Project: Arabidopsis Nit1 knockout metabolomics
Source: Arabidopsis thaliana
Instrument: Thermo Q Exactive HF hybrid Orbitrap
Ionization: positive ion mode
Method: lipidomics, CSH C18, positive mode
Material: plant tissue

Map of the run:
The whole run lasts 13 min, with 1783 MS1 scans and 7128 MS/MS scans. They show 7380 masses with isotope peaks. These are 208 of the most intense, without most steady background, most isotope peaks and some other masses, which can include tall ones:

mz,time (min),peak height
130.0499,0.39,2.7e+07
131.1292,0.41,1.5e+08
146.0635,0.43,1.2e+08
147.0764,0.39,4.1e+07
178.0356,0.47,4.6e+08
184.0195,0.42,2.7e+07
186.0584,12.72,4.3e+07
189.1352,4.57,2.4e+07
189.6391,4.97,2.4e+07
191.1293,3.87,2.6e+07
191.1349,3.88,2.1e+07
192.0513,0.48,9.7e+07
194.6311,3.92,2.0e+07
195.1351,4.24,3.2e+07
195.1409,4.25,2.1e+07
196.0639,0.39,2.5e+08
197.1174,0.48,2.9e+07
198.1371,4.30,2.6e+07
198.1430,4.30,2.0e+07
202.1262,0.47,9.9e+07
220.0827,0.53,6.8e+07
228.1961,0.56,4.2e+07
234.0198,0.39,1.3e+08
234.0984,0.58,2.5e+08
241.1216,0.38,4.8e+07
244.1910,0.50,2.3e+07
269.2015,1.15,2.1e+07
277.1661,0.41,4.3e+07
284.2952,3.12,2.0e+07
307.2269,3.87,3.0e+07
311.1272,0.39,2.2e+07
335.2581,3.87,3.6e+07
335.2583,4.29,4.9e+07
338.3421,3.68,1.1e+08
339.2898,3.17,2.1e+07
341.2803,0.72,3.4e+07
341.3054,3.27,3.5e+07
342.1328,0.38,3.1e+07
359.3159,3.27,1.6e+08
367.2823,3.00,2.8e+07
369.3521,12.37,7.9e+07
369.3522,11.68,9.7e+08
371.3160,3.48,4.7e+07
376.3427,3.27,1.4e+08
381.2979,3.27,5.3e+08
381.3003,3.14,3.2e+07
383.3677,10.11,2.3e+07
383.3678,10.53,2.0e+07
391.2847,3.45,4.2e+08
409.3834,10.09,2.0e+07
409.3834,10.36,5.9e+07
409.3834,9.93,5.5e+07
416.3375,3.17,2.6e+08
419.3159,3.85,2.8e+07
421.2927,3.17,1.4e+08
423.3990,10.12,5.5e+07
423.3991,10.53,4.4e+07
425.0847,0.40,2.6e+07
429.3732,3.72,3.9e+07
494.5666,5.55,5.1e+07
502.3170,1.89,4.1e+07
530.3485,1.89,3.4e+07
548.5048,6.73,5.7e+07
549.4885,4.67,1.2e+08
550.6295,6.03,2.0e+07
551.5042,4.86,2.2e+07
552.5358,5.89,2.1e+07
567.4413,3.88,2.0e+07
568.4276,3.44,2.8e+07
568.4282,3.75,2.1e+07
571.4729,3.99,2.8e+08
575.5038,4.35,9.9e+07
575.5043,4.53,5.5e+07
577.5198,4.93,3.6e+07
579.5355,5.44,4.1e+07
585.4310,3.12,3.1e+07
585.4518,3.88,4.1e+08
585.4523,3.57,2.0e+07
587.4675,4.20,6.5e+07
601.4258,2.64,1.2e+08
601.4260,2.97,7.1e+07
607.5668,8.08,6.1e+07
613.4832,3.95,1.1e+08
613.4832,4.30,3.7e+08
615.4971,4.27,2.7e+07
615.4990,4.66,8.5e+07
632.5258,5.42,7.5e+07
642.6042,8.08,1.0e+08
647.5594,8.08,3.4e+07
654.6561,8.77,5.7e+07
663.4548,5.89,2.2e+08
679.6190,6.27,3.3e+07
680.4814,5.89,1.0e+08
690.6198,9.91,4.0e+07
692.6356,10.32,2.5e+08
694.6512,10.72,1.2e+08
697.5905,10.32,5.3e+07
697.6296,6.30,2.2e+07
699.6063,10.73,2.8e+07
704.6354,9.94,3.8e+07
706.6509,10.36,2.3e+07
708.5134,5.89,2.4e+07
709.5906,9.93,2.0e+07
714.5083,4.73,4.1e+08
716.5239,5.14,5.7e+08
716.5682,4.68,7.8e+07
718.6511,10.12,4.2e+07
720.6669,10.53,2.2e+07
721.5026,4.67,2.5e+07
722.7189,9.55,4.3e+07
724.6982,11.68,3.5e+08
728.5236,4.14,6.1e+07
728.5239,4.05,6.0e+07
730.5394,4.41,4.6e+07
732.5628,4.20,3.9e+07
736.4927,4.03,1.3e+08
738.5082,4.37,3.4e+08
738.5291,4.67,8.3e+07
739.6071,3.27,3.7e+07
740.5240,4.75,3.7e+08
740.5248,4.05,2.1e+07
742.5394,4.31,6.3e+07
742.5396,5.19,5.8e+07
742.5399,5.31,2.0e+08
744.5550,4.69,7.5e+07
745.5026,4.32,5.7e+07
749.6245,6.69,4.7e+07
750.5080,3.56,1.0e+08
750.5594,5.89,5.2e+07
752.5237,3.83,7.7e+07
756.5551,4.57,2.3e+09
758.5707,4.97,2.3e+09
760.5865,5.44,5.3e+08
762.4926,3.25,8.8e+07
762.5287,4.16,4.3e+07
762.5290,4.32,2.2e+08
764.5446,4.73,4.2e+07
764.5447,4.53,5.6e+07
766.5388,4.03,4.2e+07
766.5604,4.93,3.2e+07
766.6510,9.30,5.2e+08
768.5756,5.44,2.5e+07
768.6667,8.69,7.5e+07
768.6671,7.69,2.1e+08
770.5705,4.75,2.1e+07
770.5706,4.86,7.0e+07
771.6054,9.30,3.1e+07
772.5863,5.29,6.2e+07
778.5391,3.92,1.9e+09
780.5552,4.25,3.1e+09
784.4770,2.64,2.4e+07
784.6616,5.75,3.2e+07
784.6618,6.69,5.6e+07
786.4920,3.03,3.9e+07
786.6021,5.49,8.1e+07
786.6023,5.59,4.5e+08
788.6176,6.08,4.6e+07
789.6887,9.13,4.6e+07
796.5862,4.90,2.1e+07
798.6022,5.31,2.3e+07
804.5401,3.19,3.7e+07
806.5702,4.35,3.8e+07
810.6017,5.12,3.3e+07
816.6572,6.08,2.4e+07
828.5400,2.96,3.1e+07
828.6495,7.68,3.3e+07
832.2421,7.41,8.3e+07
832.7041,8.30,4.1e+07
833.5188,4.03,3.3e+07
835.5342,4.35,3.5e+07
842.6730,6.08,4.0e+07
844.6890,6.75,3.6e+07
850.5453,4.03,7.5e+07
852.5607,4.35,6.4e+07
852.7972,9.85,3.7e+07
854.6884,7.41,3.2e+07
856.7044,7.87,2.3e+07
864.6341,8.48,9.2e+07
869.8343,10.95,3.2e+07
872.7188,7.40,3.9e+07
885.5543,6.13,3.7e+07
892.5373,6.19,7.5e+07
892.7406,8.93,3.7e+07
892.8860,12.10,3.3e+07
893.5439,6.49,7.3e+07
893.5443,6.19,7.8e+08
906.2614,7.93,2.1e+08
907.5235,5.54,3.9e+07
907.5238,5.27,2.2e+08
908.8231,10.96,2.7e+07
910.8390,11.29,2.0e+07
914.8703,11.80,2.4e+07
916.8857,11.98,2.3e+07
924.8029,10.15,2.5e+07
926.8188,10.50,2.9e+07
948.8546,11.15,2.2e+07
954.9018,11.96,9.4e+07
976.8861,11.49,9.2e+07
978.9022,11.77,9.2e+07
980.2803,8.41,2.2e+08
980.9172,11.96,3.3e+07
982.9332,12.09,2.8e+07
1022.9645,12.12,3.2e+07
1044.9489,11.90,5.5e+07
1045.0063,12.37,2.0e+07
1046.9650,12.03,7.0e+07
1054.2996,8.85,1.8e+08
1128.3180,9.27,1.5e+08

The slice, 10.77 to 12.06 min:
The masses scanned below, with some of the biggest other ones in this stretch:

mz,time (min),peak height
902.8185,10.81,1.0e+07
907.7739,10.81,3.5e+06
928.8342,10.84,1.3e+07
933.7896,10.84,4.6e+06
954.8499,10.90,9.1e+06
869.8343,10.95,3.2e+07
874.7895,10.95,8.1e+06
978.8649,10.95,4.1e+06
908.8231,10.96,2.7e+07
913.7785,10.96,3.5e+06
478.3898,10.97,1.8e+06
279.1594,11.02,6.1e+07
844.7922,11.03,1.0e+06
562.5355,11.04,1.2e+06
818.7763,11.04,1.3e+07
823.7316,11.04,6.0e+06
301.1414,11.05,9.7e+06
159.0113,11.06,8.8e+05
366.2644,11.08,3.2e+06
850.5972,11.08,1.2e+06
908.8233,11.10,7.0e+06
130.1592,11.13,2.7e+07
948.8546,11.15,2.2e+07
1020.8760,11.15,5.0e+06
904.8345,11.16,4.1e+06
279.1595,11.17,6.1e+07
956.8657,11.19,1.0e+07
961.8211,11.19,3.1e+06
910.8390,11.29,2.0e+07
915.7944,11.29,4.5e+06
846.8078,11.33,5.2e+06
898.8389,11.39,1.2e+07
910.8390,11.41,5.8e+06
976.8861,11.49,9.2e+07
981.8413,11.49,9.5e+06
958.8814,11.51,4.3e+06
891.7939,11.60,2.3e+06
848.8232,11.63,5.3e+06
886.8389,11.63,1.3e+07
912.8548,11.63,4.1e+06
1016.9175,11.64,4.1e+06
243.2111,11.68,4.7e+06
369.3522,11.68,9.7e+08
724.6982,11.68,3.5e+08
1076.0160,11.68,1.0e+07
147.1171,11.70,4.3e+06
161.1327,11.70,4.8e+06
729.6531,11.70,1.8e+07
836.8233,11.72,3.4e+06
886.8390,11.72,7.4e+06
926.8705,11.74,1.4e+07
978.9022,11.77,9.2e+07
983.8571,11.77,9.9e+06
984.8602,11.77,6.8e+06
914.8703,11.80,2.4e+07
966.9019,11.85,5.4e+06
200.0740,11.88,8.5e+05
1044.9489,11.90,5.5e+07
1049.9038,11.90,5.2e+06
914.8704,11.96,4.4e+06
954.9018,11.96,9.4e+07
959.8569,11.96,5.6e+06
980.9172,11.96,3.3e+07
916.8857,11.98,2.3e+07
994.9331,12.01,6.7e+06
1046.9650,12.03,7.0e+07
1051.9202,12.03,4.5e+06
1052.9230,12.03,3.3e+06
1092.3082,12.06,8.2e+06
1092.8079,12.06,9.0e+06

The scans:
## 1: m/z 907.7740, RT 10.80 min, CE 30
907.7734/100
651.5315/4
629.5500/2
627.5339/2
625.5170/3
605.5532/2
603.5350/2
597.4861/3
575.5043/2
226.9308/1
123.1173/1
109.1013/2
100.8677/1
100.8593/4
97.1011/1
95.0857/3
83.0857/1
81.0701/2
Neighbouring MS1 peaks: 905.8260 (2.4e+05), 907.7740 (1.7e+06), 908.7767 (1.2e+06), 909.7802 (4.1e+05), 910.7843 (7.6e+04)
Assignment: Ion C57H104NaO6+, likely [M+Na]+ of C57H104O6; structure open. Estimated probability 0.94.
Peaks:
- 81.0701 C6H9+
- 83.0857 C6H11+
- 95.0857 C7H11+
- 97.1011 C7H13+
- 109.1013 C8H13+
- 575.5043 C37H67O4+
- 597.4861 C37H66NaO4+
- 603.5350 C39H71O4+
- 625.5170 C39H70NaO4+
- 651.5315 C41H72NaO4+
- 907.7734 precursor

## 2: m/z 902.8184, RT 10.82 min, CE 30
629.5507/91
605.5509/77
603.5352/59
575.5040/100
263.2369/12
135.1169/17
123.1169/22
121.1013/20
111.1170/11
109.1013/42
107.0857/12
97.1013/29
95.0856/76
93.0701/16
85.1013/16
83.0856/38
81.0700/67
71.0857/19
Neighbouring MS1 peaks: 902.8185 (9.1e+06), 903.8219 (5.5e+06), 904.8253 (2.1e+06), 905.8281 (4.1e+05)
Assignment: Comes out with scan 1, and the two masses fit one molecule, C57H104O6, as [M+Na]+ there and [M+NH4]+ here. [M+NH4]+ of TG 54:3, C57H104O6 (rule-based lipid annotation).
Peaks:
- 71.0857 C5H11+
- 81.0700 C6H9+
- 83.0856 C6H11+
- 85.1013 C6H13+
- 93.0701 C7H9+
- 95.0856 C7H11+
- 97.1013 C7H13+
- 107.0857 C8H11+
- 109.1013 C8H13+
- 111.1170 C8H15+
- 263.2369 C18H31O+
- 575.5040 C37H67O4+
- 603.5352 C39H71O4+
- 605.5509 C39H73O4+
- 629.5507 C41H73O4+

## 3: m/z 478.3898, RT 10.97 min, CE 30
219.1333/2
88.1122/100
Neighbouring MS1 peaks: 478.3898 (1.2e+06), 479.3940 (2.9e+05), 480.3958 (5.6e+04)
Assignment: Composition C29H52NO4+; not identified further. Estimated probability 0.90. Likely class: Steroids and steroid derivatives. A better scan would help confirm this.
Peaks:
- 88.1122 C5H14N+

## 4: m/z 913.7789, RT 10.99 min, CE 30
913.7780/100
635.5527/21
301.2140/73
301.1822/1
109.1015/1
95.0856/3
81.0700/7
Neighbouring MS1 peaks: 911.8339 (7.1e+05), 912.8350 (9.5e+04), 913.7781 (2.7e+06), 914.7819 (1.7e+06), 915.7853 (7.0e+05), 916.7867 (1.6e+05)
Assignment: Best ion formula, uncertain: C63H102NaO2+. Another ion of the same compound would help confirm this. Estimated probability 0.71.
Peaks:
- 81.0700 C6H9+
- 301.2140 C18H30NaO2+
- 913.7780 precursor

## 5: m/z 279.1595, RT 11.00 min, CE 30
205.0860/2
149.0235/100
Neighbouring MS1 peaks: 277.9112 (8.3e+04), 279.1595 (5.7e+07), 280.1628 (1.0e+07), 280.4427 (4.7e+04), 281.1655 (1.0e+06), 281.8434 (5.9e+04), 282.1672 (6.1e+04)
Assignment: [M+H]+ of C16H22O4; a weak lead is Dibutyl phthalate, CCCCOC(=O)c1ccccc1C(=O)OCCCC or something close to it. Estimated probability 0.61.
Ranked candidates for C16H22O4 [M+H]+:
- Dibutyl phthalate, CCCCOC(=O)c1ccccc1C(=O)OCCCC 0.47
- Diisobutyl phthalate, CC(C)COC(=O)c1ccccc1C(=O)OCC(C)C 0.06
- Octyl hydrogen phthalate, CCCCCCCCOC(=O)c1ccccc1C(=O)O 0.05
- something else 0.42
Peaks:
- 149.0235 C8H5O3+ (loss of C8H18O)

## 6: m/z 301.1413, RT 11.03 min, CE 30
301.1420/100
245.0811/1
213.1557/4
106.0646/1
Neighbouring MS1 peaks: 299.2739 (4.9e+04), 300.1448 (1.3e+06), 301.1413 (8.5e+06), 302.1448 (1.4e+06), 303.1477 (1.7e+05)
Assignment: Best ion formula, uncertain: C16H22NaO4+. A better scan would help confirm this.

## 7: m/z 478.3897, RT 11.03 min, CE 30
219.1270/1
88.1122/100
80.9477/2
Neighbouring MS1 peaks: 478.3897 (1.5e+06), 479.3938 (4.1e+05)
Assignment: Composition C29H52NO4+; not identified further. Estimated probability 0.91. Likely class: Steroids and steroid derivatives.
Peaks:
- 88.1122 C5H14N+

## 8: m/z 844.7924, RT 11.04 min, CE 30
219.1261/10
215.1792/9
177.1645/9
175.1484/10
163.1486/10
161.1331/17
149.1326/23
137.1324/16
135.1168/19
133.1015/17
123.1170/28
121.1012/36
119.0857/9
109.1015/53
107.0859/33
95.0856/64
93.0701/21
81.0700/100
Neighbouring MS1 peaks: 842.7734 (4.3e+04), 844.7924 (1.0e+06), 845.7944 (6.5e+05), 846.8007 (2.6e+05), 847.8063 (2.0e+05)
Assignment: Low-mass fragments fit 163.1486 C12H19+, 161.1331 C12H17+, 149.1326 C11H17+, 137.1324 C10H17+, 133.1015 C10H13+, 119.0857 C9H11+, 109.1015 C8H13+, 107.0859 C8H11+, 95.0856 C7H11+, 93.0701 C7H9+, 81.0700 C6H9+. No confident formula. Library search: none.

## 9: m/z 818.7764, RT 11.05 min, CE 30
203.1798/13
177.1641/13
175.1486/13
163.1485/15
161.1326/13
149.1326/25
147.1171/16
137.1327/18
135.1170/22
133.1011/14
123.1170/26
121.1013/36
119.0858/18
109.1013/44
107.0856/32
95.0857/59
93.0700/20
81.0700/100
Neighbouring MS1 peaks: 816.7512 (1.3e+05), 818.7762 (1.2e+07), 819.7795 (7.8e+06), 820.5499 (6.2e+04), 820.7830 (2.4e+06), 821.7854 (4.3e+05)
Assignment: Low-mass fragments fit 163.1485 C12H19+, 161.1326 C12H17+, 149.1326 C11H17+, 147.1171 C11H15+, 137.1327 C10H17+, 133.1011 C10H13+, 119.0858 C9H11+, 109.1013 C8H13+, 107.0856 C8H11+, 95.0857 C7H11+, 93.0700 C7H9+, 81.0700 C6H9+. No confident formula. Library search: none.

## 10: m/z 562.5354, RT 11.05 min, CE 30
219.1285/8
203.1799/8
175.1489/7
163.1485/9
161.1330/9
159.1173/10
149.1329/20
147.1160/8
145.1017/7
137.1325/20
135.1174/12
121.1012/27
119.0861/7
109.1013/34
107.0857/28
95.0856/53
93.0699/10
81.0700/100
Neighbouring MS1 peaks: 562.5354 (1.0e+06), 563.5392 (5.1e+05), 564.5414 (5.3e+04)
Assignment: Composition C40H68N+; not identified further. Estimated probability 0.96.
Peaks:
- 81.0700 C6H9+
- 93.0699 C7H9+
- 95.0856 C7H11+
- 107.0857 C8H11+
- 109.1013 C8H13+
- 119.0861 C9H11+
- 137.1325 C10H17+
- 145.1017 C11H13+
- 149.1329 C11H17+
- 159.1173 C12H15+
- 161.1330 C12H17+
- 163.1485 C12H19+
- 175.1489 C13H19+
- 203.1799 C15H23+

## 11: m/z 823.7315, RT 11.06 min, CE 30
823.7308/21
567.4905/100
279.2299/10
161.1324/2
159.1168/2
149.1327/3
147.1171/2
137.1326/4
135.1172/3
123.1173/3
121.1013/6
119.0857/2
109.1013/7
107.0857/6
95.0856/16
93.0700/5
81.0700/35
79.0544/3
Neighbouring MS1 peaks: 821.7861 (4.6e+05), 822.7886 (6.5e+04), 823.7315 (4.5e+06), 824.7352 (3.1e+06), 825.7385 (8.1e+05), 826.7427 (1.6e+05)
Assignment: Low-mass fragments fit 109.1013 C8H13+, 107.0857 C8H11+, 95.0856 C7H11+, 81.0700 C6H9+. No confident formula. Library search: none.

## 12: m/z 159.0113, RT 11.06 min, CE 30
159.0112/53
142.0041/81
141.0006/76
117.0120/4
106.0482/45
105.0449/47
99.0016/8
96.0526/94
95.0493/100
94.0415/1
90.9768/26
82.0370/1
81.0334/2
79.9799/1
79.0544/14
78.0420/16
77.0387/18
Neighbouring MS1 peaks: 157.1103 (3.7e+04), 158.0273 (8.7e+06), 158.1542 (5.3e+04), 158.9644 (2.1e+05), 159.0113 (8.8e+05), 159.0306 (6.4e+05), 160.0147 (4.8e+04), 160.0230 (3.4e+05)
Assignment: C6H6O3S, seen as [M+H]+; assigned to Benzenesulfonic acid, O=S(=O)(O)c1ccccc1. Some main peaks are unassigned, so the spectrum may be mixed.

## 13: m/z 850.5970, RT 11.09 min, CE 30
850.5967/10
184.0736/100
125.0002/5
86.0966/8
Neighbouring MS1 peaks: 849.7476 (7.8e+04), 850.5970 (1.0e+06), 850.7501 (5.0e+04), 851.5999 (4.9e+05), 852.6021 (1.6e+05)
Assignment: Ion C48H85NO9P+, likely [M+H]+ of C48H84NO9P; structure open. Estimated probability 0.89. Likely class: Glycerophospholipids.
Peaks:
- 86.0966 C5H12N+
- 125.0002 C2H6O4P+
- 184.0736 C5H15NO4P+
- 850.5967 precursor

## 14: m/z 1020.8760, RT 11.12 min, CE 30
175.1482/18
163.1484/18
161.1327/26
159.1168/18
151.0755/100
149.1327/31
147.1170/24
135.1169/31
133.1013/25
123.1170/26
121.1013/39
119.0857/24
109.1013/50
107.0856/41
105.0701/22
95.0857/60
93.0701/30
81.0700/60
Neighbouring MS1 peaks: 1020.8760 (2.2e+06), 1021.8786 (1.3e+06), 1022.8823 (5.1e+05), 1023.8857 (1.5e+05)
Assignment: Low-mass fragments fit 163.1484 C12H19+, 161.1327 C12H17+, 159.1168 C12H15+, 151.0755 C9H11O2+, 149.1327 C11H17+, 147.1170 C11H15+, 133.1013 C10H13+, 119.0857 C9H11+, 109.1013 C8H13+, 107.0856 C8H11+, 105.0701 C8H9+, 95.0857 C7H11+, 93.0701 C7H9+, 81.0700 C6H9+. No confident formula. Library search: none.

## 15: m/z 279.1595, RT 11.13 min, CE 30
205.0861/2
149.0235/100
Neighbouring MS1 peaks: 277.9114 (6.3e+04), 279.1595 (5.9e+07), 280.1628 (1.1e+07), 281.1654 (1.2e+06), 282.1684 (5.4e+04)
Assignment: [M+H]+ of C16H22O4; a weak lead is Dibutyl phthalate, CCCCOC(=O)c1ccccc1C(=O)OCCCC or something close to it. Estimated probability 0.62. Likely class: Benzene and substituted derivatives.
Ranked candidates for C16H22O4 [M+H]+:
- Dibutyl phthalate, CCCCOC(=O)c1ccccc1C(=O)OCCCC 0.48
- Diisobutyl phthalate, CC(C)COC(=O)c1ccccc1C(=O)OCC(C)C 0.07
- Octyl hydrogen phthalate, CCCCCCCCOC(=O)c1ccccc1C(=O)O 0.06
- something else 0.39
Peaks:
- 149.0235 C8H5O3+ (loss of C8H18O)

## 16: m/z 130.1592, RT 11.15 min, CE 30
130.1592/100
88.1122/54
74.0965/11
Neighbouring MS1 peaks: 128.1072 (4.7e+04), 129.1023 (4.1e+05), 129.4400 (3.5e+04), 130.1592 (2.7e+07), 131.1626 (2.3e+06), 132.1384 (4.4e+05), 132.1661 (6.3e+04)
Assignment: Composition C8H20N+; not identified further. Estimated probability 1.00. Likely class: Organonitrogen compounds.
Peaks:
- 74.0965 C4H12N+ (loss of C4H8)
- 88.1122 C5H14N+ (loss of C3H6)
- 130.1592 precursor

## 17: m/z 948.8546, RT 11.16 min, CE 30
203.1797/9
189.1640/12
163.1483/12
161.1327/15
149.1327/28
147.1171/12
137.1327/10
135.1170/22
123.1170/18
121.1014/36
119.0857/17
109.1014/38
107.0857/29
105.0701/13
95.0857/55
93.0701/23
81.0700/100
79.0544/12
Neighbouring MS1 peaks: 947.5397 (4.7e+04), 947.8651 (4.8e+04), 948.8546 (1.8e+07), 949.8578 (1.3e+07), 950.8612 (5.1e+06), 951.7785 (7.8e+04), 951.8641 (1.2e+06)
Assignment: Low-mass fragments fit 163.1483 C12H19+, 161.1327 C12H17+, 149.1327 C11H17+, 147.1171 C11H15+, 137.1327 C10H17+, 119.0857 C9H11+, 109.1014 C8H13+, 107.0857 C8H11+, 105.0701 C8H9+, 95.0857 C7H11+, 93.0701 C7H9+, 81.0700 C6H9+, 79.0544 C6H7+. No confident formula. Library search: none.

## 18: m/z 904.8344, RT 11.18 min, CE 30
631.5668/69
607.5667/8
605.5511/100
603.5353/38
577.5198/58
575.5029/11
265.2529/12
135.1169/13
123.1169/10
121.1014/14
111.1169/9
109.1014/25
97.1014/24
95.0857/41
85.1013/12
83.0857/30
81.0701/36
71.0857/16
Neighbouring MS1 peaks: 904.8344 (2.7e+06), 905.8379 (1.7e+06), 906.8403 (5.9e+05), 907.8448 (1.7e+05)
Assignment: triacylglycerol; TG 54:2; C57H106O6; [M+NH4]+.
Peaks:
- 71.0857 C5H11+
- 81.0701 C6H9+
- 83.0857 C6H11+
- 85.1013 C6H13+
- 95.0857 C7H11+
- 97.1014 C7H13+
- 109.1014 C8H13+
- 111.1169 C8H15+
- 265.2529 C18H33O+
- 575.5029 C37H67O4+
- 577.5198 C37H69O4+
- 603.5353 C39H71O4+
- 605.5511 C39H73O4+
- 607.5667 C39H75O4+
- 631.5668 C41H75O4+

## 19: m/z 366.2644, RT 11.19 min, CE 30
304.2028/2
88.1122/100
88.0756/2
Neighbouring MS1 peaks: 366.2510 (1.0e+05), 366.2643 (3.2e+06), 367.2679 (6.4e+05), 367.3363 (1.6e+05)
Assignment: Best ion formula, uncertain: C21H36NO4+. Estimated probability 0.81.
Peaks:
- 88.1122 C5H14N+

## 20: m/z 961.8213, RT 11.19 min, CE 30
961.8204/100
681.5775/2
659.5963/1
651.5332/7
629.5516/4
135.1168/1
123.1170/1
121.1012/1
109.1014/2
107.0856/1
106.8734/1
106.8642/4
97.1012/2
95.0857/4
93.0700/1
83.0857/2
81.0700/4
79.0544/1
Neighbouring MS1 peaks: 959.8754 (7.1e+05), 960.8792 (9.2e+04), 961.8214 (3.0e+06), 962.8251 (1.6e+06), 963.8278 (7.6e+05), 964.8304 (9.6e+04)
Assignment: Ion C61H110NaO6+, likely [M+Na]+ of C61H110O6; structure open. Estimated probability 0.97. Likely class: Glycerolipids.
Peaks:
- 79.0544 C6H7+
- 81.0700 C6H9+
- 83.0857 C6H11+
- 93.0700 C7H9+
- 95.0857 C7H11+
- 97.1012 C7H13+
- 107.0856 C8H11+
- 109.1014 C8H13+
- 629.5516 C41H73O4+
- 651.5332 C41H72NaO4+
- 961.8204 precursor

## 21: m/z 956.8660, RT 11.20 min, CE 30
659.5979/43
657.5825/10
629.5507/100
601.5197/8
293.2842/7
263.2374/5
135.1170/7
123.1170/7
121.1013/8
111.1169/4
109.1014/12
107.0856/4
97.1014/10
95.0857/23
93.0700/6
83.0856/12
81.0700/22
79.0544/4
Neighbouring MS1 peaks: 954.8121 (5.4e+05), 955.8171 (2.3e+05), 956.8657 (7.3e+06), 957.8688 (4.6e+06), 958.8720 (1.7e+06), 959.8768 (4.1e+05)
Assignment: Elutes with scan 20, and together they fit one molecule, C61H110O6, as [M+Na]+ there and [M+NH4]+ here. triacylglycerol; TG 58:4; C61H110O6; [M+NH4]+.
Peaks:
- 79.0544 C6H7+
- 81.0700 C6H9+
- 83.0856 C6H11+
- 93.0700 C7H9+
- 95.0857 C7H11+
- 97.1014 C7H13+
- 107.0856 C8H11+
- 109.1014 C8H13+
- 111.1169 C8H15+
- 263.2374 C18H31O+
- 293.2842 C20H37O+
- 601.5197 C39H69O4+
- 629.5507 C41H73O4+
- 657.5825 C43H77O4+
- 659.5979 C43H79O4+

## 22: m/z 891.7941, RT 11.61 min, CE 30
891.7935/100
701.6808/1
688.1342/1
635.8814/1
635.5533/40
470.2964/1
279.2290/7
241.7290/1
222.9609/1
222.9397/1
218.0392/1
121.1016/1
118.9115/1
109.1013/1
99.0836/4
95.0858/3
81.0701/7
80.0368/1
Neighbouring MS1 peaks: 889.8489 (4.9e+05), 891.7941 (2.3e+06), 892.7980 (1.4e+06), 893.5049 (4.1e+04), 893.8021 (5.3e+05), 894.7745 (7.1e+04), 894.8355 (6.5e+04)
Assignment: Low-mass fragments fit 95.0858 C7H11+, 81.0701 C6H9+. No confident formula. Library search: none.

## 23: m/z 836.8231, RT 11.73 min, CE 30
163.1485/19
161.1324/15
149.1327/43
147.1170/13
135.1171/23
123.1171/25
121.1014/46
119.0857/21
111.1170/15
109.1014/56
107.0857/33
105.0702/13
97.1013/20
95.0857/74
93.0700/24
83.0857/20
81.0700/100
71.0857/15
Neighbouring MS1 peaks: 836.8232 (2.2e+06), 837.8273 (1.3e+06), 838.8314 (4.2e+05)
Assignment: Ion C57H106NO2+, likely [M+NH4]+ of C57H102O2; structure open. Estimated probability 0.93.
Peaks:
- 71.0857 C5H11+
- 81.0700 C6H9+
- 83.0857 C6H11+
- 93.0700 C7H9+
- 95.0857 C7H11+
- 97.1013 C7H13+
- 105.0702 C8H9+
- 107.0857 C8H11+
- 109.1014 C8H13+
- 111.1170 C8H15+
- 119.0857 C9H11+
- 147.1170 C11H15+
- 149.1327 C11H17+
- 161.1324 C12H17+
- 163.1485 C12H19+

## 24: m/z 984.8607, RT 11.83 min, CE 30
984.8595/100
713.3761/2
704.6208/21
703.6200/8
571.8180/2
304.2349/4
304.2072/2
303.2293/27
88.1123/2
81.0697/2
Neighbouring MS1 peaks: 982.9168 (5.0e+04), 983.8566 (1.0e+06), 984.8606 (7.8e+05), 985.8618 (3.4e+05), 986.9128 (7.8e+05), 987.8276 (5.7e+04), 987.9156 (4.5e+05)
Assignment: Low-mass fragments fit 88.1123 C5H14N+, 81.0697 C6H9+. No confident formula. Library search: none.

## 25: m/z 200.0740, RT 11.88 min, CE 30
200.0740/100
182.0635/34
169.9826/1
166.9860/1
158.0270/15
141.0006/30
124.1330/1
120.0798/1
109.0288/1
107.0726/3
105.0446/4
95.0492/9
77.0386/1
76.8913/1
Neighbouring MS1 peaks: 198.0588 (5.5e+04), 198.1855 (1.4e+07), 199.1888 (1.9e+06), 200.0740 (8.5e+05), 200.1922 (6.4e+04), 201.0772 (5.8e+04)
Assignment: Best ion formula, uncertain: C9H14NO2S+. Estimated probability 0.60.
Peaks:
- 77.0386 C6H5+ (loss of C3H9NO2S)
- 95.0492 C6H7O+ (loss of C3H7NOS)
- 141.0006 C6H5O2S+ (loss of C3H9N)
- 158.0270 C6H8NO2S+ (loss of C3H6)
- 182.0635 C9H12NOS+ (loss of H2O)
- 200.0740 precursor

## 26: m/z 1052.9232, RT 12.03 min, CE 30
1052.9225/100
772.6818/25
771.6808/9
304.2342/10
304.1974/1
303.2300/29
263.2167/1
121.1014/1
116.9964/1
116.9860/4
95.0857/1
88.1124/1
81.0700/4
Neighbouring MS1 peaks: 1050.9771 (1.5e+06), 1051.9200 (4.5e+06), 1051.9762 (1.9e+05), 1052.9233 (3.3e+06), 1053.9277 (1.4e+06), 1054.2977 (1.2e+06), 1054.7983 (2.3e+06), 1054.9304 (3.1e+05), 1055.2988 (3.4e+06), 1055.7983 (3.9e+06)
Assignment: Low-mass fragments fit 95.0857 C7H11+, 81.0700 C6H9+. No confident formula. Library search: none.

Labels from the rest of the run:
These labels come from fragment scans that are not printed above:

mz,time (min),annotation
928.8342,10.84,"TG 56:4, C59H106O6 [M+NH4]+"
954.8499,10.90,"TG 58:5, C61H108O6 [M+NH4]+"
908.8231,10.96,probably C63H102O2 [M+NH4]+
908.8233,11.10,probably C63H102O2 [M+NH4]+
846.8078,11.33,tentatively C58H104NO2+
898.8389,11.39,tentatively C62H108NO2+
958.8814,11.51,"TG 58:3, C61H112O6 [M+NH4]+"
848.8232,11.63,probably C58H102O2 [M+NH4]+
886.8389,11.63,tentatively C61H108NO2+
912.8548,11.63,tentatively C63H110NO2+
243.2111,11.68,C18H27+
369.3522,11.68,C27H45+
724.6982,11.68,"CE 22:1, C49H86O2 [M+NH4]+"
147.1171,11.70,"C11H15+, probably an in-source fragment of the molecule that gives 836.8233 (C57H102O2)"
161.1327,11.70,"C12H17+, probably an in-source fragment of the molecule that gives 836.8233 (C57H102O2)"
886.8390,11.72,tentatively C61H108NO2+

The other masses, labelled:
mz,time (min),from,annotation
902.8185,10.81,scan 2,"TG 54:3, C57H104O6 [M+NH4]+"
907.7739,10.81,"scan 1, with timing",probably [M+Na]+ of the molecule that gives 902.8185 (TG 54:3)
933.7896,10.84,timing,probably [M+Na]+ of the molecule that gives 928.8342 (TG 56:4)
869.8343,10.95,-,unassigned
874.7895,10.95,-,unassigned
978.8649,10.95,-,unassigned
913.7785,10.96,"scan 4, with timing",probably [M+Na]+ of the molecule that gives 908.8231 (C63H102O2)
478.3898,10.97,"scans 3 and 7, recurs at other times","probably C29H52NO4+ (perhaps background, or a peak's tail)"
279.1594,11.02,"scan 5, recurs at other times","tentatively Dibutyl phthalate or an isomer, C16H22O4 [M+H]+, usually a lab contaminant (perhaps background, or a peak's tail)"
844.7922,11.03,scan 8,unassigned
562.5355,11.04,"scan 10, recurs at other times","C40H68N+ (perhaps background, or a peak's tail)"
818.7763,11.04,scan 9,unassigned
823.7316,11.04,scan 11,unassigned
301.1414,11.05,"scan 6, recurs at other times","tentatively C16H22NaO4+ (perhaps background, or a peak's tail)"
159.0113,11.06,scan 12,"likely Benzenesulfonic acid, C6H6O3S [M+H]+ (the spectrum may be mixed), usually a lab contaminant"
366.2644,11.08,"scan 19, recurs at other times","tentatively C21H36NO4+ (perhaps background, or a peak's tail)"
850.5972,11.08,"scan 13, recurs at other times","probably C48H84NO9P [M+H]+ (perhaps background, or a peak's tail)"
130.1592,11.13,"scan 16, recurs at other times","C8H20N+ (perhaps background, or a peak's tail)"
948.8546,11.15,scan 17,unassigned
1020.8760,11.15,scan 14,unassigned
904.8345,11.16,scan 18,"TG 54:2, C57H106O6 [M+NH4]+"
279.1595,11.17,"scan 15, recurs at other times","tentatively Dibutyl phthalate or an isomer, C16H22O4 [M+H]+, usually a lab contaminant (perhaps background, or a peak's tail)"
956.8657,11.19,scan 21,"TG 58:4, C61H110O6 [M+NH4]+"
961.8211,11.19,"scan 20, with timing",probably [M+Na]+ of the molecule that gives 956.8657 (TG 58:4)
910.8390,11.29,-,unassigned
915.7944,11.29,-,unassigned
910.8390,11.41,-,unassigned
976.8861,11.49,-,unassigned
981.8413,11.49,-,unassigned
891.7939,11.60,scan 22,unassigned
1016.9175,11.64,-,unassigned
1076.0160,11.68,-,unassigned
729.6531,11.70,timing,probably [M+Na]+ of the molecule that gives 724.6982 (CE 22:1)
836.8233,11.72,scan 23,probably C57H102O2 [M+NH4]+
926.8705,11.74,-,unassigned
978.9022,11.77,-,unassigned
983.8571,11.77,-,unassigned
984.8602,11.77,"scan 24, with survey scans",probably an isotope peak of 983.8571
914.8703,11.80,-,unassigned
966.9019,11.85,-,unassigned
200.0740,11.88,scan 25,tentatively C9H14NO2S+
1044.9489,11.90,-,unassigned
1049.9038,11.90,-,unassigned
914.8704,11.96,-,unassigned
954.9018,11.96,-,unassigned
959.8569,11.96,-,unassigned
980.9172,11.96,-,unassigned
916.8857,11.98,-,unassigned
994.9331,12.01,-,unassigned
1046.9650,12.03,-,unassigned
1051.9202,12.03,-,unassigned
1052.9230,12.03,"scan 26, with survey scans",probably an isotope peak of 1051.9202
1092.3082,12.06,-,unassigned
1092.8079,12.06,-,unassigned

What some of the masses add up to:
- At 10.81 min, 2 masses probably come from one molecule, TG 54:3 (C57H104O6): 902.8185 [M+NH4]+ and 907.7739 [M+Na]+.
- At 10.84 min, 2 masses probably come from one molecule, TG 56:4 (C59H106O6): 928.8342 [M+NH4]+ and 933.7896 [M+Na]+.
- At 10.96 min, 2 masses probably come from one molecule, C63H102O2: 908.8231 [M+NH4]+ and 913.7785 [M+Na]+.
- At 11.19 min, 2 masses probably come from one molecule, TG 58:4 (C61H110O6): 956.8657 [M+NH4]+ and 961.8211 [M+Na]+.
- At 11.68 min, 2 masses probably come from one molecule, CE 22:1 (C49H86O2): 724.6982 [M+NH4]+ and 729.6531 [M+Na]+.
- At 11.72 min, 3 masses probably come from one molecule, C57H102O2: 836.8233 [M+NH4]+, 147.1171 fragment and 161.1327 fragment.